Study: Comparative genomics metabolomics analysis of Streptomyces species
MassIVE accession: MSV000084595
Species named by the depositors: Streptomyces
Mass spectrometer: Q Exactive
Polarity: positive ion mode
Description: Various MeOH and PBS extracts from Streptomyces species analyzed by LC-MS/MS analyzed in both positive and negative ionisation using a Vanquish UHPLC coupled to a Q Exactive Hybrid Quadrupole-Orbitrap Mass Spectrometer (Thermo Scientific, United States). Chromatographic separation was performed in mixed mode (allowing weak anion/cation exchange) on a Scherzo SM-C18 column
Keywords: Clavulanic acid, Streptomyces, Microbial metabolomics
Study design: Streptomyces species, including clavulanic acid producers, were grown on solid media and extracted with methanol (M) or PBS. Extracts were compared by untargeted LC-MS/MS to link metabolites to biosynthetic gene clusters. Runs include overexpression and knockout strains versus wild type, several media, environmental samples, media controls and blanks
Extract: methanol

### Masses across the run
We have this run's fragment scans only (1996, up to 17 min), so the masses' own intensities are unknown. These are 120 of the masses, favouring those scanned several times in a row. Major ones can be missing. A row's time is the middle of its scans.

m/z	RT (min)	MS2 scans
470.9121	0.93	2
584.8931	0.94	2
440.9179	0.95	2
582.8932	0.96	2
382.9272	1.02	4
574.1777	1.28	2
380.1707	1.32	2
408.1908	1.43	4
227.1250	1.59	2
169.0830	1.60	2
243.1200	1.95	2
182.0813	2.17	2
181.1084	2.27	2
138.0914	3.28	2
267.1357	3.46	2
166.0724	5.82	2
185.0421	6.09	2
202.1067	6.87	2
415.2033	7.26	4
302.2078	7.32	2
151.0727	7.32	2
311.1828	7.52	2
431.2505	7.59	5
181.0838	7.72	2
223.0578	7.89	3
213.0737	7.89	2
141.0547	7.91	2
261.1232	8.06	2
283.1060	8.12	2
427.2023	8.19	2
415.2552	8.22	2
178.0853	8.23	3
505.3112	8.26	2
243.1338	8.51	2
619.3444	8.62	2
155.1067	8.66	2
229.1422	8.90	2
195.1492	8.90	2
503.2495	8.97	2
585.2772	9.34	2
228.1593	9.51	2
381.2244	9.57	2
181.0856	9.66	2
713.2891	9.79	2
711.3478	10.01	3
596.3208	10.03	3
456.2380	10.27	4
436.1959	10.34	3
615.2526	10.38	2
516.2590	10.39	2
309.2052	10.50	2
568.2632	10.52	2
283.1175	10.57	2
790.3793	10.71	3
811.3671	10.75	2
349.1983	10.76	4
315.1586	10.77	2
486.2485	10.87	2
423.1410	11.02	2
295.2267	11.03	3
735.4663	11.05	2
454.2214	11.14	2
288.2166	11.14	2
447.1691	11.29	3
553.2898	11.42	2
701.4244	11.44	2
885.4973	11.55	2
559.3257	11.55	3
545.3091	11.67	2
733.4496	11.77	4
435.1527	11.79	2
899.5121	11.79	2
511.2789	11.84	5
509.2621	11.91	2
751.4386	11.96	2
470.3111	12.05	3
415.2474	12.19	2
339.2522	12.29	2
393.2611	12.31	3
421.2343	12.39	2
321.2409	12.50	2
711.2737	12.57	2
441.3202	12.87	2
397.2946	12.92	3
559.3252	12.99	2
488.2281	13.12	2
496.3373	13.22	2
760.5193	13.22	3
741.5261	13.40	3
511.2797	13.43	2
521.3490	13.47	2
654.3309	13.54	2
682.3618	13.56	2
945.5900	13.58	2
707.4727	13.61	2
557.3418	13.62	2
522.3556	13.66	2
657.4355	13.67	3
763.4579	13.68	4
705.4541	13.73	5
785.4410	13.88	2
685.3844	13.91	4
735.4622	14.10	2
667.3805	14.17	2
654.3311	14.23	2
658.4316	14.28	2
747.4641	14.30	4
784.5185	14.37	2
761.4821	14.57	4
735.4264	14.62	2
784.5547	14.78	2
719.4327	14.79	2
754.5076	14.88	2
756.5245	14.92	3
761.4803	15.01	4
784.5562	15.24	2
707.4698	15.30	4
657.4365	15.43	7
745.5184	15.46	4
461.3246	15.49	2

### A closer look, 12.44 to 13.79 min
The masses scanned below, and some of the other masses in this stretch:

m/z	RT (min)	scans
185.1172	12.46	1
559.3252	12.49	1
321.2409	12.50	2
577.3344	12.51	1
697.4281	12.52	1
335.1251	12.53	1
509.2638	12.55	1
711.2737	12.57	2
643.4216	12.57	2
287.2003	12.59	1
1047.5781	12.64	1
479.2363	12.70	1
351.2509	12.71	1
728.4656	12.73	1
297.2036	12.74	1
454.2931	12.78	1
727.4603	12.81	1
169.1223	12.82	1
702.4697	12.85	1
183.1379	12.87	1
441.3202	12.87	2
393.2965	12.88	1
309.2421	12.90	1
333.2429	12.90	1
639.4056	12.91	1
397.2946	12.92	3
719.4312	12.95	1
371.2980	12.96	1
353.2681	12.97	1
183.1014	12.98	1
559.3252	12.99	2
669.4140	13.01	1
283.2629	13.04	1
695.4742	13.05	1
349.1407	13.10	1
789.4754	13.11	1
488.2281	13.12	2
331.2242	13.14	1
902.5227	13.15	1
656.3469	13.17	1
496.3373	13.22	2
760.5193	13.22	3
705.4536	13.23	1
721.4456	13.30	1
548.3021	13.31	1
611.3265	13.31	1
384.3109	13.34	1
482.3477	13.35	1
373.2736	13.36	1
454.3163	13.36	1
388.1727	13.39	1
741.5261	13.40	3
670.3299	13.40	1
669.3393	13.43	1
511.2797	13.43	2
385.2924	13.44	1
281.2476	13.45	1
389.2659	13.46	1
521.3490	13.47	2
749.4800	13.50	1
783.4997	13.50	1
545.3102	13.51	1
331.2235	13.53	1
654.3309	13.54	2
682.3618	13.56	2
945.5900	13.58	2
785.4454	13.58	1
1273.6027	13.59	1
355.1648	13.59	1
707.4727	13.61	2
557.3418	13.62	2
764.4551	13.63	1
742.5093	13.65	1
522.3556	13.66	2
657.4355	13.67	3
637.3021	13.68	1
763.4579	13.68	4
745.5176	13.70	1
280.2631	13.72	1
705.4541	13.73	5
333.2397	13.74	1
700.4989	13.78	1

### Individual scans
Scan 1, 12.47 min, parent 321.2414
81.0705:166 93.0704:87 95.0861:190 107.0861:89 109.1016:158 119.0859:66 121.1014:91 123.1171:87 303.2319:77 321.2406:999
C20H32O3, [M+H]+: 6-Oxocativic acid or an isomer (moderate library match). CC1=CC(=O)C2C(C)(C)CCCC2(C)C1CCC(C)CC(=O)O Could also be CC1=C(CCC(C)CC(=O)O)C2(C)CCCC(C)(C)C2C(=O)C1. Belongs to Prenol lipids.
Assigned peaks: 81.0705 C6H9+; 93.0704 C7H9+; 95.0861 C7H11+; 107.0861 C8H11+; 109.1016 C8H13+; 119.0859 C9H11+; 121.1014 C9H13+; 123.1171 C9H15+ (loss of C11H18O3); 303.2319 C20H31O2+ (loss of H2O); 321.2406 C20H33O3+ precursor

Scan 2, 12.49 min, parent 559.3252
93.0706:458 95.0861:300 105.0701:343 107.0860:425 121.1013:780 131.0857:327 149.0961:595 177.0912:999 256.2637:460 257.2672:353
By mass alone: 149.0961 C10H13O+, 131.0857 C10H11+, 121.1013 C9H13+, 107.0860 C8H11+, 105.0701 C8H9+, 95.0861 C7H11+, 93.0706 C7H9+. Candidate ion formulas, none certain: C24H51N2O10S+, score 0.31.

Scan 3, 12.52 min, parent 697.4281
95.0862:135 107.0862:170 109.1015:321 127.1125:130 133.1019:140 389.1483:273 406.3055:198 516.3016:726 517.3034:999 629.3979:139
By mass alone: 133.1019 C10H13+, 127.1125 C8H15O+, 109.1015 C8H13+, 107.0862 C8H11+, 95.0862 C7H11+.

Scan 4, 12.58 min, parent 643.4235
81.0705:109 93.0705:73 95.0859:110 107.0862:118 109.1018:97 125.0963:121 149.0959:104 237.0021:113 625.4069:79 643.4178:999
By mass alone: 125.0963 C8H13O+, 109.1018 C8H13+, 107.0862 C8H11+, 95.0859 C7H11+, 93.0705 C7H9+, 81.0705 C6H9+.

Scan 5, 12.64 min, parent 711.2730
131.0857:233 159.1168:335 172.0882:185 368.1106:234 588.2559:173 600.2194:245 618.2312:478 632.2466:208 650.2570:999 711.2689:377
By mass alone: 159.1168 C12H15+, 131.0857 C10H11+.

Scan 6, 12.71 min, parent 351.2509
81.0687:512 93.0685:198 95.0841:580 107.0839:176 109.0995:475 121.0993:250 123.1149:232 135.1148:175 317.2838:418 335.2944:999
Ion formula probably C19H36NaO4+. A better scan would help confirm this.

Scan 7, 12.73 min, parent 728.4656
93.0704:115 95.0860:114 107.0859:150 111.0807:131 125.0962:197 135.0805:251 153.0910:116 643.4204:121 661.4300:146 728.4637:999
By mass alone: 135.0805 C9H11O+, 125.0962 C8H13O+, 111.0807 C7H11O+, 107.0859 C8H11+, 95.0860 C7H11+, 93.0704 C7H9+.

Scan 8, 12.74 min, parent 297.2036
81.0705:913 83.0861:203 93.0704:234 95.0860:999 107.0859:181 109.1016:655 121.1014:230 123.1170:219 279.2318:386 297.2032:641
By mass alone: 95.0860 C7H11+, 93.0704 C7H9+, 83.0861 C6H11+, 81.0705 C6H9+. Candidate ion formulas, none certain: C15H30NaO4+, score 0.10.

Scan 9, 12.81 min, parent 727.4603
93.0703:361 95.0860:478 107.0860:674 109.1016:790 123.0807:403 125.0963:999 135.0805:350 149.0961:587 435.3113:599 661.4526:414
Ion formula probably C37H68NaO12+. This ion alone may not settle the call.
Assigned peaks: 93.0703 C7H9+; 95.0860 C7H11+; 107.0860 C8H11+; 109.1016 C8H13+; 123.0807 C8H11O+; 125.0963 C8H13O+; 135.0805 C9H11O+; 149.0961 C10H13O+; 435.3113 C26H43O5+

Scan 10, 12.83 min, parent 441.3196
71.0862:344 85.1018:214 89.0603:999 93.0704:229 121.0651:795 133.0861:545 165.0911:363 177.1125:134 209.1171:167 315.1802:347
Likely formula C25H44O6 ([M+H]+, ion C25H45O6+). Class: Benzene and substituted derivatives.
Candidates for C25H44O6 [M+H]+, with the chance of each: 23% CCCCCCC(C)(C)c1ccc(OCCOCCOCCOCCOCCO)cc1; 22% CCCCCCCCCc1ccc(OCCOCCOCCOCCOCCO)cc1; 55% other
Assigned peaks: 71.0862 C5H11+; 85.1018 C6H13+; 93.0704 C7H9+; 121.0651 C8H9O+; 165.0911 C10H13O2+; 209.1171 C12H17O3+; 315.1802 C16H27O6+ (loss of C9H18)

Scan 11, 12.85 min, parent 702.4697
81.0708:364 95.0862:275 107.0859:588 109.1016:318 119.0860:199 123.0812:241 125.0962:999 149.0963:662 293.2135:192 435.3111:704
By mass alone: 149.0963 C10H13O+, 125.0962 C8H13O+, 123.0812 C8H11O+, 119.0860 C9H11+, 109.1016 C8H13+, 107.0859 C8H11+, 95.0862 C7H11+. Candidate ion formulas, none certain: C37H69NO9P+, score 0.42.

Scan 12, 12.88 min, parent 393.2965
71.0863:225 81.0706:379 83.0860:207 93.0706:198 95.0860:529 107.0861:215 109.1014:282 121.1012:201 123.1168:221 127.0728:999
By mass alone: 123.1168 C9H15+, 121.1012 C9H13+, 109.1014 C8H13+, 107.0861 C8H11+, 95.0860 C7H11+, 93.0706 C7H9+, 83.0860 C6H11+, 81.0706 C6H9+.

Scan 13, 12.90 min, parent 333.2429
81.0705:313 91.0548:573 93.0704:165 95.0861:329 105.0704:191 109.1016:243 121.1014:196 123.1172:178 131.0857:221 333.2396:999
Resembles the [M+H-H2O]+ spectrum of FA 18:3;O (m/z 277.2162); the precursor differs by +C3H4O. Ion formula C21H33O3+. The link is tentative.
Assigned peaks: 81.0705 C6H9+; 91.0548 C7H7+; 93.0704 C7H9+; 95.0861 C7H11+; 105.0704 C8H9+; 109.1016 C8H13+; 121.1014 C9H13+; 123.1172 C9H15+; 131.0857 C10H11+; 333.2396 C21H33O3+ precursor

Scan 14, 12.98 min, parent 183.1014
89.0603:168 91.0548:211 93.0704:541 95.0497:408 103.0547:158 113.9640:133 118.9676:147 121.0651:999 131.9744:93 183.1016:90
[M+H]+ of C10H14O3; best candidate, uncertain: 2-(2-phenoxyethoxy)ethanol, OCCOCCOc1ccccc1.
Candidates for C10H14O3 [M+H]+, with the chance of each: 68% 2-(2-phenoxyethoxy)ethanol, OCCOCCOc1ccccc1; 32% other
Assigned peaks: 89.0603 C4H9O2+ (loss of C6H6O); 91.0548 C7H7+ (loss of C3H8O3); 93.0704 C7H9+ (loss of C3H6O3); 95.0497 C6H7O+ (loss of C4H8O2); 103.0547 C8H7+; 121.0651 C8H9O+ (loss of C2H6O2); 183.1016 C10H15O3+ precursor

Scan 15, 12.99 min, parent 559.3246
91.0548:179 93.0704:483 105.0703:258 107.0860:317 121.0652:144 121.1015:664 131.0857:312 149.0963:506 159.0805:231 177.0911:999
Ion formula probably C32H47O8+. This ion alone may not settle the call.
Assigned peaks: 91.0548 C7H7+; 93.0704 C7H9+; 105.0703 C8H9+; 107.0860 C8H11+; 121.0652 C8H9O+; 121.1015 C9H13+; 131.0857 C10H11+; 149.0963 C10H13O+; 159.0805 C11H11O+; 177.0911 C11H13O2+

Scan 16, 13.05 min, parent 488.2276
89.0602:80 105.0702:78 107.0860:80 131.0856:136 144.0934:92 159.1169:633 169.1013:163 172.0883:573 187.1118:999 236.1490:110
Ion formula probably C26H34NO8+.
Assigned peaks: 89.0602 C4H9O2+; 105.0702 C8H9+; 107.0860 C8H11+; 131.0856 C10H11+; 159.1169 C12H15+; 169.1013 C13H13+; 172.0883 C12H12O+•; 187.1118 C13H15O+; 236.1490 C10H22NO5+

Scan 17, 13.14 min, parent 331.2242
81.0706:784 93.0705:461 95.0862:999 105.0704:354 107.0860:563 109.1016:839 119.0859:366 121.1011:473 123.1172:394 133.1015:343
Composition C19H32NaO3+; not identified further. This ion alone may not settle the call.
Assigned peaks: 81.0706 C6H9+; 93.0705 C7H9+; 95.0862 C7H11+; 105.0704 C8H9+; 107.0860 C8H11+; 109.1016 C8H13+; 119.0859 C9H11+; 121.1011 C9H13+; 123.1172 C9H15+; 133.1015 C10H13+ (loss of C9H19NaO3)

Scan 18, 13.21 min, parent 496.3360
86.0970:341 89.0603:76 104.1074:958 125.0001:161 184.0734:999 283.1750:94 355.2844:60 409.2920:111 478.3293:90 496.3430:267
By mass alone: 104.1074 C5H14NO+, 89.0603 C4H9O2+, 86.0970 C5H12N+. Commonly read as 104.1074 (choline), though other structures fit.

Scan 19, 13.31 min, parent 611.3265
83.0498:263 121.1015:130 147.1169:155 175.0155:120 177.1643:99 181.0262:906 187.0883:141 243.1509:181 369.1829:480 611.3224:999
By mass alone: 147.1169 C11H15+, 121.1015 C9H13+, 83.0498 C5H7O+.

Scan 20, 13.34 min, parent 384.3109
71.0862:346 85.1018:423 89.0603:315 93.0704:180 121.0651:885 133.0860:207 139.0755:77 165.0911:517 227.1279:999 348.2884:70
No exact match. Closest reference: MG 18:3 ([M+NH4]+ 370.2952), shifted by +14.0157 (+CH2). Formula C22H38O4, [M+NH4]+. Likely change: one more CH2 (methylated form or homolog). The formula is firmer than the structure.
Assigned peaks: 71.0862 C5H11+; 85.1018 C6H13+; 93.0704 C7H9+; 121.0651 C8H9O+; 139.0755 C8H11O2+; 165.0911 C10H13O2+; 227.1279 C12H19O4+ (loss of C10H23N)

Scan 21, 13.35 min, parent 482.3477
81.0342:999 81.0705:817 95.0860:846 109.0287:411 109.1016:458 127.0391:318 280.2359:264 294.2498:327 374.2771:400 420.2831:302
Likely formula C27H44O6 ([M+NH4]+, ion C27H48NO6+).
Assigned peaks: 81.0342 C5H5O+; 81.0705 C6H9+; 95.0860 C7H11+; 109.0287 C6H5O2+; 109.1016 C8H13+; 127.0391 C6H7O3+

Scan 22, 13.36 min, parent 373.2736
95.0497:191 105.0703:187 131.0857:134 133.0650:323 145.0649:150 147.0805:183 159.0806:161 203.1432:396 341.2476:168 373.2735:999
Ion formula probably C24H37O3+.
Assigned peaks: 95.0497 C6H7O+; 105.0703 C8H9+; 131.0857 C10H11+; 133.0650 C9H9O+; 145.0649 C10H9O+; 147.0805 C10H11O+; 159.0806 C11H11O+; 203.1432 C14H19O+ (loss of C10H18O2); 341.2476 C23H33O2+ (loss of CH4O); 373.2735 C24H37O3+ precursor

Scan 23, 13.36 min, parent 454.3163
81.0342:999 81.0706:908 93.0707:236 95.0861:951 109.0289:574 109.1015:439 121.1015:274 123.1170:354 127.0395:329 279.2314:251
Likely formula C25H40O6 ([M+NH4]+, ion C25H44NO6+).
Assigned peaks: 81.0342 C5H5O+; 81.0706 C6H9+; 93.0707 C7H9+; 95.0861 C7H11+; 109.0289 C6H5O2+; 109.1015 C8H13+; 121.1015 C9H13+; 123.1170 C9H15+; 127.0395 C6H7O3+

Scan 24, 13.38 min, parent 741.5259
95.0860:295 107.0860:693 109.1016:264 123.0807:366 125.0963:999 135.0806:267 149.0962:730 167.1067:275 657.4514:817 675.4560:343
Ion formula probably C40H73N2O10+.
Assigned peaks: 95.0860 C7H11+; 107.0860 C8H11+; 109.1016 C8H13+; 123.0807 C8H11O+; 125.0963 C8H13O+; 135.0806 C9H11O+; 149.0962 C10H13O+; 167.1067 C10H15O2+

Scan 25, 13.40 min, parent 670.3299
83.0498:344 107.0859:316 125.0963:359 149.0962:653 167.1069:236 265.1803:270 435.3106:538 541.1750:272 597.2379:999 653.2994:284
By mass alone: 149.0962 C10H13O+, 125.0963 C8H13O+, 107.0859 C8H11+, 83.0498 C5H7O+.

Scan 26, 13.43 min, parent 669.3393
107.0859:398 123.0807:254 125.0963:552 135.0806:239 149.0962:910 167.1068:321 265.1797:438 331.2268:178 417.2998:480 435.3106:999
By mass alone: 149.0962 C10H13O+, 135.0806 C9H11O+, 125.0963 C8H13O+, 123.0807 C8H11O+, 107.0859 C8H11+. Candidate ion formulas, none certain: C34H54O11P+, score 0.26.

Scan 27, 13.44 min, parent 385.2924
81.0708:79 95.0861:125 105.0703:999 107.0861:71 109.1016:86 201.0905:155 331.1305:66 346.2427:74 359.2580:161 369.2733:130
Tentatively 3,6,9,12-Tetraoxatetracosan-1-ol, CCCCCCCCCCCCOCCOCCOCCOCCO or a related isomer (C20H42O5, [M+Na]+). This ion alone may not settle the call.
Assigned peaks: 81.0708 C6H9+; 95.0861 C7H11+; 105.0703 C8H9+; 107.0861 C8H11+; 109.1016 C8H13+

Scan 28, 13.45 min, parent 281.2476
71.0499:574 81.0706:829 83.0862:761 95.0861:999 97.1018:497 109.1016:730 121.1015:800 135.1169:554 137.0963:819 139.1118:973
Composition C18H33O2+; not identified further.
Assigned peaks: 71.0499 C4H7O+; 81.0706 C6H9+; 83.0862 C6H11+ (loss of C12H22O2); 95.0861 C7H11+ (loss of C11H22O2); 97.1018 C7H13+ (loss of C11H20O2); 109.1016 C8H13+ (loss of C10H20O2); 121.1015 C9H13+ (loss of C9H20O2); 135.1169 C10H15+ (loss of C8H18O2); 137.0963 C9H13O+ (loss of C9H20O); 139.1118 C9H15O+ (loss of C9H18O)

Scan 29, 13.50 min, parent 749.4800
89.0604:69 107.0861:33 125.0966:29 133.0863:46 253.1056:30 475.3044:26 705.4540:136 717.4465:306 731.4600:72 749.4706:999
By mass alone: 133.0863 C6H13O3+, 125.0966 C8H13O+, 107.0861 C8H11+, 89.0604 C4H9O2+. Commonly read as 133.0863 (polyethylene glycol unit), 89.0604 (polyethylene glycol unit), though other structures fit.

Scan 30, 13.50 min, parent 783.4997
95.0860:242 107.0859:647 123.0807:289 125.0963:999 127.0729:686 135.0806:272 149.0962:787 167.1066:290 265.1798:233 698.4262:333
By mass alone: 149.0962 C10H13O+, 135.0806 C9H11O+, 125.0963 C8H13O+, 123.0807 C8H11O+, 107.0859 C8H11+, 95.0860 C7H11+.

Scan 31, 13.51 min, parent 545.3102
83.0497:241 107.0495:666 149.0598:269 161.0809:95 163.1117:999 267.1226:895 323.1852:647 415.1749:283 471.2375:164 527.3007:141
Composition C31H45O8+; not identified further. Class: Benzene and substituted derivatives.
Assigned peaks: 83.0497 C5H7O+; 107.0495 C7H7O+; 149.0598 C9H9O2+; 161.0809 C7H13O4+; 163.1117 C11H15O+; 267.1226 C14H19O5+; 323.1852 C18H27O5+; 415.1749 C23H27O7+ (loss of C8H18O); 471.2375 C27H35O7+ (loss of C4H10O); 527.3007 C31H43O7+ (loss of H2O)

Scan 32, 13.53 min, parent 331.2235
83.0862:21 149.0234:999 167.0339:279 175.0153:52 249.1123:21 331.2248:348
Ion formula probably C19H32NaO3+.

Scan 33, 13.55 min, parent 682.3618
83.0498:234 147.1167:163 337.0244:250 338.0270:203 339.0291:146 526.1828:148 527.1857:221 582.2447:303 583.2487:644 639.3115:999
By mass alone: 147.1167 C11H15+, 83.0498 C5H7O+.

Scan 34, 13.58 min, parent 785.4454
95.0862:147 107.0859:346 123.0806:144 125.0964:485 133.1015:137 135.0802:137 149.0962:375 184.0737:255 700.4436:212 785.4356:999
By mass alone: 149.0962 C10H13O+, 135.0802 C9H11O+, 133.1015 C10H13+, 125.0964 C8H13O+, 123.0806 C8H11O+, 107.0859 C8H11+, 95.0862 C7H11+.

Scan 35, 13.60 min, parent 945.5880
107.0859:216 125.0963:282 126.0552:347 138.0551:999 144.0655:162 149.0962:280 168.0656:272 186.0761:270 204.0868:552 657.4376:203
Likely formula C48H81NO16 ([M+NH4]+, ion C48H85N2O16+). Class: Organooxygen compounds.
Assigned peaks: 107.0859 C8H11+; 125.0963 C8H13O+; 126.0552 C6H8NO2+; 138.0551 C7H8NO2+; 144.0655 C6H10NO3+; 149.0962 C10H13O+; 168.0656 C8H10NO3+; 186.0761 C8H12NO4+; 204.0868 C8H14NO5+

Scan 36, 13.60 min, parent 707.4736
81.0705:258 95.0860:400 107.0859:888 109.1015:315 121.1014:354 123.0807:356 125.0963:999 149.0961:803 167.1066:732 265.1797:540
Composition C40H67O10+; not identified further.
Assigned peaks: 81.0705 C6H9+; 95.0860 C7H11+; 107.0859 C8H11+; 109.1015 C8H13+; 121.1014 C9H13+; 123.0807 C8H11O+; 125.0963 C8H13O+; 149.0961 C10H13O+; 167.1066 C10H15O2+; 265.1797 C16H25O3+

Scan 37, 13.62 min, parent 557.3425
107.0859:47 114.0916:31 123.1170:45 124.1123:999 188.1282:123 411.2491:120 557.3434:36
Candidate ion formulas, none certain: C28H49N2O9+, score 0.63. Under C28H49N2O9+: assigned product ions: 411.2491 C21H35N2O6+, 188.1282 C9H18NO3+, 124.1123 C8H14N+, 123.1170 C9H15+, 107.0859 C8H11+.

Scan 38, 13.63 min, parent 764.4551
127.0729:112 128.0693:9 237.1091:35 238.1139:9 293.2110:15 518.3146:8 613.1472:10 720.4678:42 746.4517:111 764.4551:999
Ion formula probably C39H67NNaO12+. This ion alone may not settle the call.
Assigned peaks: 127.0729 C5H12NaO2+; 128.0693 C4H11NNaO2+; 293.2110 C18H29O3+; 720.4678 C38H67NNaO10+ (loss of CO2); 764.4551 C39H67NNaO12+ precursor

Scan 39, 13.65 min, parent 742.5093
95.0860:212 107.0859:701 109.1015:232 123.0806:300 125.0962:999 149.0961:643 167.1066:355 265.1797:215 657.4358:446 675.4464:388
[M+NH4]+ of C40H68O11; best candidate, uncertain: Nigericin, COC1CC(CC2CCC(C)C(C(C)C(=O)O)O2)OC2(OC(C)(C3CCC(C)(C4OC(C5OC(O)(CO)C(C)CC5C)CC4C)O3)CC2C)C1C.
Candidates for C40H68O11 [M+NH4]+, with the chance of each: 52% Nigericin, COC1CC(CC2CCC(C)C(C(C)C(=O)O)O2)OC2(OC(C)(C3CCC(C)(C4OC(C5OC(O)(CO)C(C)CC5C)CC4C)O3)CC2C)C1C; 12% Abierixin, COC1CC(CC(O)CCC(C)C=C(C)C(=O)O)OC2(OC(C)(C3CCC(C)(C4OC(C5OC(O)(CO)C(C)CC5C)CC4C)O3)CC2C)C1C; 4% CC1CC(C)C(O)(CO)OC1C1CC(C)C(C2(C)CCC(C3(C)CC(C)C4(OC(CC5CCC(C)C(C(C)C(=O)O)O5)CC(CO)C4C)O3)O2)O1; 32% other
Assigned peaks: 95.0860 C7H11+; 107.0859 C8H11+; 109.1015 C8H13+; 123.0806 C8H11O+; 125.0962 C8H13O+; 149.0961 C10H13O+; 167.1066 C10H15O2+; 265.1797 C16H25O3+; 657.4358 C39H61O8+; 675.4464 C39H63O9+

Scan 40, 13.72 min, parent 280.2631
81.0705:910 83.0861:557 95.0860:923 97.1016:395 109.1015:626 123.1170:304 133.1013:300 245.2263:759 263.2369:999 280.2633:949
Composition C18H34NO+; not identified further. Class: Fatty Acyls.
Assigned peaks: 81.0705 C6H9+ (loss of C12H25NO); 83.0861 C6H11+ (loss of C12H23NO); 95.0860 C7H11+ (loss of C11H23NO); 97.1016 C7H13+ (loss of C11H21NO); 109.1015 C8H13+ (loss of C10H21NO); 123.1170 C9H15+ (loss of C9H19NO); 133.1013 C10H13+; 245.2263 C18H29+ (loss of H2O + NH3); 263.2369 C18H31O+ (loss of NH3); 280.2633 C18H34NO+ precursor

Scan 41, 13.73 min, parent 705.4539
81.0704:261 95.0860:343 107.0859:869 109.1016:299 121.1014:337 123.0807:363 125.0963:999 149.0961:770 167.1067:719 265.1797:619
Likely formula C38H66O10 ([M+Na]+, ion C38H66NaO10+). This ion alone may not settle the call.
Assigned peaks: 81.0704 C6H9+; 95.0860 C7H11+; 107.0859 C8H11+; 109.1016 C8H13+; 121.1014 C9H13+; 123.0807 C8H11O+; 125.0963 C8H13O+; 149.0961 C10H13O+; 167.1067 C10H15O2+; 265.1797 C16H25O3+

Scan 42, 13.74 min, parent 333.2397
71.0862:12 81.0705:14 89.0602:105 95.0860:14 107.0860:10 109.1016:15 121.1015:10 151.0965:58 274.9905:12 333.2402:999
Composition C19H34NaO3+; not identified further. This ion alone may not settle the call.
Assigned peaks: 71.0862 C5H11+; 81.0705 C6H9+; 95.0860 C7H11+; 107.0860 C8H11+; 109.1016 C8H13+; 121.1015 C9H13+; 333.2402 C19H34NaO3+ precursor

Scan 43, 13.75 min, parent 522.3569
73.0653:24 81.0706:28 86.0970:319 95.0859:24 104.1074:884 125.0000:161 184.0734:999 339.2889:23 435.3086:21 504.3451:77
LPC 18:1, C26H52NO7P, [M+H]+; lysophosphatidylcholine by its class-specific fragments.
Assigned peaks: 86.0970 C5H12N+; 104.1074 C5H14NO+; 125.0000 C2H6O4P+; 184.0734 C5H15NO4P+; 504.3451 C26H51NO6P+ (loss of H2O)

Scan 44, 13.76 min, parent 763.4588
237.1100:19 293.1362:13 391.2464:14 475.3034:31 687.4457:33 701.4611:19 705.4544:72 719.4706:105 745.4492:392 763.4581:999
Ion formula probably C40H68NaO12+. This ion alone may not settle the call.
Assigned peaks: 237.1100 C11H18NaO4+; 475.3034 C26H44NaO6+; 701.4611 C39H66NaO9+ (loss of CH2O3); 705.4544 C38H66NaO10+ (loss of C2H2O2); 719.4706 C39H68NaO10+ (loss of CO2); 745.4492 C40H66NaO11+ (loss of H2O); 763.4581 C40H68NaO12+ precursor

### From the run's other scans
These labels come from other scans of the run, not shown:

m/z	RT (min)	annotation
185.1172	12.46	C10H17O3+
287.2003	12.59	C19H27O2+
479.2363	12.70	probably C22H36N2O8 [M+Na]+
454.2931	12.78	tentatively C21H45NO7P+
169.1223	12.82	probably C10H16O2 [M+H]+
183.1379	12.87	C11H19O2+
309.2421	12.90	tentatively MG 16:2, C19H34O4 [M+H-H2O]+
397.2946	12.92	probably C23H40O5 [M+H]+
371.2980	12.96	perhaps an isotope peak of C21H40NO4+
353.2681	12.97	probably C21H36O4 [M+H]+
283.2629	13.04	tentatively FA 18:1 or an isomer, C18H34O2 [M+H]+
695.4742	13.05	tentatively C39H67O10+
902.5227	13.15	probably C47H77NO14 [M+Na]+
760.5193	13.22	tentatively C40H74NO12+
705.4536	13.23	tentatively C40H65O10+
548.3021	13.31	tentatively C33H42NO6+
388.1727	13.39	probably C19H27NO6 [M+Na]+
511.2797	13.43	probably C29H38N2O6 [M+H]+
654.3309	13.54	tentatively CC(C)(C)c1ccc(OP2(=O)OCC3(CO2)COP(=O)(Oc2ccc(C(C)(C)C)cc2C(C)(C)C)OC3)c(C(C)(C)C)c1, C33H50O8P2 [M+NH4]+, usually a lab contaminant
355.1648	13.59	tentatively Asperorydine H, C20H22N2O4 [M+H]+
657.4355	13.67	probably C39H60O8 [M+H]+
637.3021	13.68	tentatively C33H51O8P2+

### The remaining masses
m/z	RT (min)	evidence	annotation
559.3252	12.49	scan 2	unknown
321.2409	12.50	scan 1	tentatively 6-Oxocativic acid or an isomer, C20H32O3 [M+H]+
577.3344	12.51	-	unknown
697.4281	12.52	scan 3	unknown
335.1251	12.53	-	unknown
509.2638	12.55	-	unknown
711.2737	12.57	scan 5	unknown
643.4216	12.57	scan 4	unknown
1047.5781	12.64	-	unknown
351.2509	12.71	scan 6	tentatively C19H36NaO4+
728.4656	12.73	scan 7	unknown
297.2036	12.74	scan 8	unknown
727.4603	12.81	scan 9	tentatively C37H68NaO12+
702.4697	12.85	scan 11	unknown
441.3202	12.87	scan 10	probably C25H44O6 [M+H]+
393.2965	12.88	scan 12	unknown
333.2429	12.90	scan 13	C21H33O3+
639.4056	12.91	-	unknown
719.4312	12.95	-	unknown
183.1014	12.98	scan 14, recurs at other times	tentatively 2-(2-phenoxyethoxy)ethanol, C10H14O3 [M+H]+, usually a lab contaminant (perhaps background, or a peak's tail)
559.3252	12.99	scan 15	tentatively C32H47O8+
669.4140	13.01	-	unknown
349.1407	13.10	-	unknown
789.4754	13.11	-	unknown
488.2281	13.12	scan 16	tentatively C26H34NO8+
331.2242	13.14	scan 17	probably C19H32NaO3+
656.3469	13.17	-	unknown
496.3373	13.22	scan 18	unknown
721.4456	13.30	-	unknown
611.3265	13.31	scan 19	unknown
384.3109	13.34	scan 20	probably C22H38O4 [M+NH4]+
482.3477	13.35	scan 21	probably C27H44O6 [M+NH4]+
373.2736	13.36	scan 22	tentatively C24H37O3+
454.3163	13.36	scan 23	probably C25H40O6 [M+NH4]+
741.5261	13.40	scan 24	tentatively C40H73N2O10+
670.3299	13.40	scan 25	unknown
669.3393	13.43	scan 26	unknown
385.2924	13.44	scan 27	tentatively 3,6,9,12-Tetraoxatetracosan-1-ol or an isomer, C20H42O5 [M+Na]+, usually a lab contaminant
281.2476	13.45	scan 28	C18H33O2+
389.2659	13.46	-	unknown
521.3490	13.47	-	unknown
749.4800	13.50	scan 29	unknown
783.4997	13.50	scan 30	unknown
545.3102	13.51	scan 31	C31H45O8+
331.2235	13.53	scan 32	tentatively C19H32NaO3+
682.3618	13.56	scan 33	unknown
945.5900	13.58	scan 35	probably C48H81NO16 [M+NH4]+
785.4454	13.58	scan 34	unknown
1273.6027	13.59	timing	probably [2M+H]+ of the molecule that gives 654.3309 (C33H50O8P2), usually a lab contaminant
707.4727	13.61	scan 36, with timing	probably [M+H-H2O]+ of the molecule that gives 742.5093 (tentatively Nigericin)
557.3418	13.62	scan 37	unknown
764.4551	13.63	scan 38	tentatively C39H67NNaO12+
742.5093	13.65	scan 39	tentatively Nigericin, C40H68O11 [M+NH4]+
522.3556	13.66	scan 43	LPC 18:1, C26H52NO7P [M+H]+
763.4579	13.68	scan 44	tentatively C40H68NaO12+
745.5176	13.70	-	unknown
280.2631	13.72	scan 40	C18H34NO+
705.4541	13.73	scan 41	probably C38H66O10 [M+Na]+
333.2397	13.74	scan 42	probably C19H34NaO3+
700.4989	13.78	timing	probably [M+NH4]+ of the molecule that gives 705.4541 (C38H66O10)

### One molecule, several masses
- At 13.54 min, 2 masses probably come from one molecule, tentatively CC(C)(C)c1ccc(OP2(=O)OCC3(CO2)COP(=O)(Oc2ccc(C(C)(C)C)cc2C(C)(C)C)OC3)c(C(C)(C)C)c1 (C33H50O8P2), usually a lab contaminant: 654.3309 [M+NH4]+ and 1273.6027 [2M+H]+.
- At 13.65 min, 2 masses probably come from one molecule, tentatively Nigericin (C40H68O11): 742.5093 [M+NH4]+ and 707.4727 [M+H-H2O]+.
- At 13.73 min, 2 masses probably come from one molecule, C38H66O10: 705.4541 [M+Na]+ and 700.4989 [M+NH4]+.